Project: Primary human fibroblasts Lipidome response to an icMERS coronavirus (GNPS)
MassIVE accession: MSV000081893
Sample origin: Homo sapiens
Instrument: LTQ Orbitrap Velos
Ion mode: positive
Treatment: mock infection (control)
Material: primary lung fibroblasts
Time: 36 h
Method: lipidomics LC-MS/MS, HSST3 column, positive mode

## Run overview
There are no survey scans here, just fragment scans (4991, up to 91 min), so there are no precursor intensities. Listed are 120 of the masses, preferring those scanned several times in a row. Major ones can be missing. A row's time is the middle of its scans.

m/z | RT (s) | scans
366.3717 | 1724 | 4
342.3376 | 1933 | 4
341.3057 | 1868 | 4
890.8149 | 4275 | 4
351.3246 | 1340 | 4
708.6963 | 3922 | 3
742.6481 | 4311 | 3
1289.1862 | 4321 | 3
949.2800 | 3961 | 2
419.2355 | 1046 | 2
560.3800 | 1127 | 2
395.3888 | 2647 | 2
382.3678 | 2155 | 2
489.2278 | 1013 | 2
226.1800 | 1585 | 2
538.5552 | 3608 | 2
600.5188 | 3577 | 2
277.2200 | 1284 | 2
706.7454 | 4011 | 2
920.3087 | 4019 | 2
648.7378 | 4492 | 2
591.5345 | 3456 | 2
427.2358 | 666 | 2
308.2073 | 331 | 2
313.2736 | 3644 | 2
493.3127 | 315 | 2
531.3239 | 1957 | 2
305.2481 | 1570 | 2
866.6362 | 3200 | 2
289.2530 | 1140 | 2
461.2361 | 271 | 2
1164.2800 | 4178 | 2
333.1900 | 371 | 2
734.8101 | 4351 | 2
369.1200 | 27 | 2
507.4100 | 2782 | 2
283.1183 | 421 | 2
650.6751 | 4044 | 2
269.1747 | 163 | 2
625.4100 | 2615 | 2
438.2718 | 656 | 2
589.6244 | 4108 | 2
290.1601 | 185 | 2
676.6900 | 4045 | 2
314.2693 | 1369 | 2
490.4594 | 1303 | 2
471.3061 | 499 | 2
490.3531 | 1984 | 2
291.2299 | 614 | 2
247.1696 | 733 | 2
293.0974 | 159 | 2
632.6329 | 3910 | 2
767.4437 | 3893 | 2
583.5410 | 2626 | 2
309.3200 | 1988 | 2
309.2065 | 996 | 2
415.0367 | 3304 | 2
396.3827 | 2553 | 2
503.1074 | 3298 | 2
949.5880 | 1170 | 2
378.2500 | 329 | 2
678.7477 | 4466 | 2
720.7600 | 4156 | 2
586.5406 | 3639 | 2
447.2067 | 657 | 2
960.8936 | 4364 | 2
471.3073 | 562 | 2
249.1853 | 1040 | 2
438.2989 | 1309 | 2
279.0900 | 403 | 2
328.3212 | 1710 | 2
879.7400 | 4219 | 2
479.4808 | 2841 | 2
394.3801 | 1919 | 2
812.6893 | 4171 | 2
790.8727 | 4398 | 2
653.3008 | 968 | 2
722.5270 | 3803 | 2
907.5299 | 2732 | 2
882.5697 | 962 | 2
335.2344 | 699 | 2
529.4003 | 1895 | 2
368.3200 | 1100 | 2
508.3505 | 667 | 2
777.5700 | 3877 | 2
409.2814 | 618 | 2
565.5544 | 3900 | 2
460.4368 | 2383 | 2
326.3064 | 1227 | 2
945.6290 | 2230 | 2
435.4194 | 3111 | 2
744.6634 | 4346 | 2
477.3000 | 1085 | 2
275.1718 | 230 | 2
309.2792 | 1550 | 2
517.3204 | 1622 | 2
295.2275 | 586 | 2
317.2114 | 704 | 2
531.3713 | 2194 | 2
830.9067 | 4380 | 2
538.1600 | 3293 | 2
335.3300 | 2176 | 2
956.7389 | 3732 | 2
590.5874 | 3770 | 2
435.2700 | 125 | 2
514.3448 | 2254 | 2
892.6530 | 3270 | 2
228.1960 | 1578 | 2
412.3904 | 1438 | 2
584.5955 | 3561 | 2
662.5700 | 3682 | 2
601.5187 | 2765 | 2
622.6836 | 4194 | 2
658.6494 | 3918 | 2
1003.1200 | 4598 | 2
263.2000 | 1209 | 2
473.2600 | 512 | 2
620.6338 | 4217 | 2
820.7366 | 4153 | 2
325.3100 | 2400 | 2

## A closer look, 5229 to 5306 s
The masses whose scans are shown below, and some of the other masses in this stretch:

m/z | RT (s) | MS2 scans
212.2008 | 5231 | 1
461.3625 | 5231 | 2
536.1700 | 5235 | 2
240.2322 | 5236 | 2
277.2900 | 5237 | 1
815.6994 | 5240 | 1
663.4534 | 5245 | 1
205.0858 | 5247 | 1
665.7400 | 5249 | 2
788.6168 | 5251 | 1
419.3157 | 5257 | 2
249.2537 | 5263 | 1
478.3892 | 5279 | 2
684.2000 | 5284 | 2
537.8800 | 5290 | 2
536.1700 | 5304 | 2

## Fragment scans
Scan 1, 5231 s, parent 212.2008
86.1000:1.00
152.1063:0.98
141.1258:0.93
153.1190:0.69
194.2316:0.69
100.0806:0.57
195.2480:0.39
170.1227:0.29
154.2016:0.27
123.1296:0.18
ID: Tentative composition C13H26NO+. Much of the strong signal is not assigned to this ion.

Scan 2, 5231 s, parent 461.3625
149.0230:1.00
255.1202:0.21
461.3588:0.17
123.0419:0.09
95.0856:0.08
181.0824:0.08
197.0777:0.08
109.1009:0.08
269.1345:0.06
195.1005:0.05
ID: Ion C29H49O4+, likely [M+H]+ of C29H48O4; structure open. Estimated probability 0.77. Likely class: Benzene and substituted derivatives.
Fragment ions:
- 95.0856 = C7H11+
- 109.1009 = C8H13+
- 149.0230 = C8H5O3+
- 195.1005 = C11H15O3+
- 461.3588 = C29H49O4+ (precursor)
Structure candidates for C29H48O4 [M+H]+, most likely first:
- 1-O-decyl 2-O-undecyl benzene-1,2-dicarboxylate, CCCCCCCCCCCOC(=O)c1ccccc1C(=O)OCCCCCCCCCC (20%)
- 2-henicosoxycarbonylbenzoic acid, CCCCCCCCCCCCCCCCCCCCCOC(=O)c1ccccc1C(=O)O (7%)
- not listed (73%)

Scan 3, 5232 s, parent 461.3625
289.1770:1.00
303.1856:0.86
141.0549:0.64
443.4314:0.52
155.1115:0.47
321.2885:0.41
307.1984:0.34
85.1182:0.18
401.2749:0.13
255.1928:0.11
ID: Tentative composition C29H49O4+. Much of the strong signal is not assigned to this ion.

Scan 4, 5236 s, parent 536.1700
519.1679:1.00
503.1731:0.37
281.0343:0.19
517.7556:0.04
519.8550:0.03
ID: Likely siloxane background ion. A better scan would help confirm this. Estimated probability 0.93.

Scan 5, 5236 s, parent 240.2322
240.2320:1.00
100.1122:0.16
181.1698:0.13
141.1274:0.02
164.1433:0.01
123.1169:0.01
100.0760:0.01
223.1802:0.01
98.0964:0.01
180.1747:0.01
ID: Tentative composition C15H30NO+. Estimated probability 0.64.
Fragment ions:
- 100.0760 = C5H10NO+
- 100.1122 = C6H14N+
- 123.1169 = C9H15+
- 141.1274 = C9H17O+ loss of C6H13N
- 240.2320 = C15H30NO+ (precursor)

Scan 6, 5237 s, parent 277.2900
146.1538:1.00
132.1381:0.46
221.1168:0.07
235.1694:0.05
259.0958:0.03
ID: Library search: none. No formula scored well.

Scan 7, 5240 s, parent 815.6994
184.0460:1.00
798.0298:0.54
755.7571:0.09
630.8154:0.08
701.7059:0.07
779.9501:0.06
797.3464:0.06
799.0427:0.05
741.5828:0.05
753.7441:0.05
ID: Tentative composition C47H96N2O6P+.

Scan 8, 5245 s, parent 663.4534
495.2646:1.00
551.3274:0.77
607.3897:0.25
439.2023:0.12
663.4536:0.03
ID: Likely Tris(2,4-di-tert-butylphenyl)phosphate, CC(C)(C)c1ccc(OP(=O)(Oc2ccc(C(C)(C)C)cc2C(C)(C)C)Oc2ccc(C(C)(C)C)cc2C(C)(C)C)c(C(C)(C)C)c1 or a close isomer (C42H63O4P, [M+H]+). Estimated probability 0.75. Likely class: Organic phosphoric acids and derivatives.
Fragment ions:
- 439.2023 = C26H32O4P+
- 495.2646 = C30H40O4P+
- 551.3274 = C34H48O4P+
- 607.3897 = C38H56O4P+ loss of C4H8
- 663.4536 = C42H64O4P+ (precursor)
Structure candidates for C42H63O4P [M+H]+, most likely first:
- Tris(2,4-di-tert-butylphenyl)phosphate, CC(C)(C)c1ccc(OP(=O)(Oc2ccc(C(C)(C)C)cc2C(C)(C)C)Oc2ccc(C(C)(C)C)cc2C(C)(C)C)c(C(C)(C)C)c1 (49%)
- tris(3,5-ditert-butylphenyl) phosphate, CC(C)(C)c1cc(OP(=O)(Oc2cc(C(C)(C)C)cc(C(C)(C)C)c2)Oc2cc(C(C)(C)C)cc(C(C)(C)C)c2)cc(C(C)(C)C)c1 (4%)
- not listed (47%)

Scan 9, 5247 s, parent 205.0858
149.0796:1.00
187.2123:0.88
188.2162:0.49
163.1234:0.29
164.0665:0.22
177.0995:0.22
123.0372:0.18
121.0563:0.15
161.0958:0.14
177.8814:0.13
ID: Tentative composition C12H13O3+. A better scan would help confirm this. Much of the strong signal is not assigned to this ion.

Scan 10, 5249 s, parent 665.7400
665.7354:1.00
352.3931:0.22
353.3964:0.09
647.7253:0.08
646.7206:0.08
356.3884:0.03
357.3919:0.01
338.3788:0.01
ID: Likely inorganic or metal-containing ion. A better scan would help confirm this. Estimated probability 0.60.

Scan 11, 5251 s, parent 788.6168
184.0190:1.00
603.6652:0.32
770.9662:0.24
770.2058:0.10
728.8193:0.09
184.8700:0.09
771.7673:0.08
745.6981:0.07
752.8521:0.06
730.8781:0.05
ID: Tentative composition C44H87NO8P+. A better scan would help confirm this.

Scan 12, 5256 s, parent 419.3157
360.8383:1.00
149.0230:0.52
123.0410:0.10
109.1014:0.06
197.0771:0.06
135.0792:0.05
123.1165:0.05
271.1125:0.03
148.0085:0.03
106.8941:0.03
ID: Tentative composition C26H43O4+. A better scan would help confirm this. Much of the strong signal is not assigned to this ion.

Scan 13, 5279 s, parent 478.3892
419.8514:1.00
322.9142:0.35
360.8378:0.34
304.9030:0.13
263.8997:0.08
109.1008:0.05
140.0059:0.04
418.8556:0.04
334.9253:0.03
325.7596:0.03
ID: Tentative composition C29H52NO4+. This ion alone may not settle the call. Much of the strong signal is not assigned to this ion.

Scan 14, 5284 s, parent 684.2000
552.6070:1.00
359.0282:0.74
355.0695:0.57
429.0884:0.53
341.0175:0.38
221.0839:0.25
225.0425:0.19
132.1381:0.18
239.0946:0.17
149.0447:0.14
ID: Likely siloxane background ion. Estimated probability 0.95.

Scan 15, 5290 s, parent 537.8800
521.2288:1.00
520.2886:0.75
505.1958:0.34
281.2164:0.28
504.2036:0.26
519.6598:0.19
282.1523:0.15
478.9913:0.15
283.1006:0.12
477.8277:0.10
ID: Likely inorganic or metal-containing ion. A better scan would help confirm this. Estimated probability 0.78.

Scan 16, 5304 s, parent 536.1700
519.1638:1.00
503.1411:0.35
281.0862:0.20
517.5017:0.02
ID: Likely siloxane background ion. A better scan would help confirm this. Estimated probability 0.93.

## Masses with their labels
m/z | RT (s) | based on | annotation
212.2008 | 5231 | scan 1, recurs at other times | tentatively C13H26NO+ (the spectrum may be mixed) (perhaps background, or a peak's tail)
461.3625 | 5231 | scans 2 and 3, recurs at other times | probably C29H48O4 [M+H]+ (perhaps background, or a peak's tail)
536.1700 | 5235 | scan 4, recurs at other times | probably a siloxane background ion (perhaps background, or a peak's tail)
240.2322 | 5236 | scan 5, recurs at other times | tentatively C15H30NO+ (perhaps background, or a peak's tail)
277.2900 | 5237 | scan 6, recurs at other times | unlabelled (perhaps background, or a peak's tail)
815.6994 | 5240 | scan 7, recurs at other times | tentatively C47H96N2O6P+ (perhaps background, or a peak's tail)
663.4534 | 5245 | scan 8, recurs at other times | likely Tris(2,4-di-tert-butylphenyl)phosphate or an isomer, C42H63O4P [M+H]+, usually a lab contaminant (perhaps background, or a peak's tail)
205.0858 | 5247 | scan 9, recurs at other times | tentatively C12H13O3+ (the spectrum may be mixed) (perhaps background, or a peak's tail)
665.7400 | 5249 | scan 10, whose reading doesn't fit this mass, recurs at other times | unlabelled (perhaps background, or a peak's tail)
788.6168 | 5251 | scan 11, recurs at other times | tentatively C44H87NO8P+ (perhaps background, or a peak's tail)
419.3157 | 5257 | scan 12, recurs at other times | tentatively C26H43O4+ (the spectrum may be mixed) (perhaps background, or a peak's tail)
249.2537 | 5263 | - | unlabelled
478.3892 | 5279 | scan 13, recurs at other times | tentatively C29H52NO4+ (the spectrum may be mixed) (perhaps background, or a peak's tail)
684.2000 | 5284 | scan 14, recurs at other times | probably a siloxane background ion (perhaps background, or a peak's tail)
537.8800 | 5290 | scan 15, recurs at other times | probably an inorganic or metal-containing ion (perhaps background, or a peak's tail)
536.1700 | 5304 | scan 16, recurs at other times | probably a siloxane background ion (perhaps background, or a peak's tail)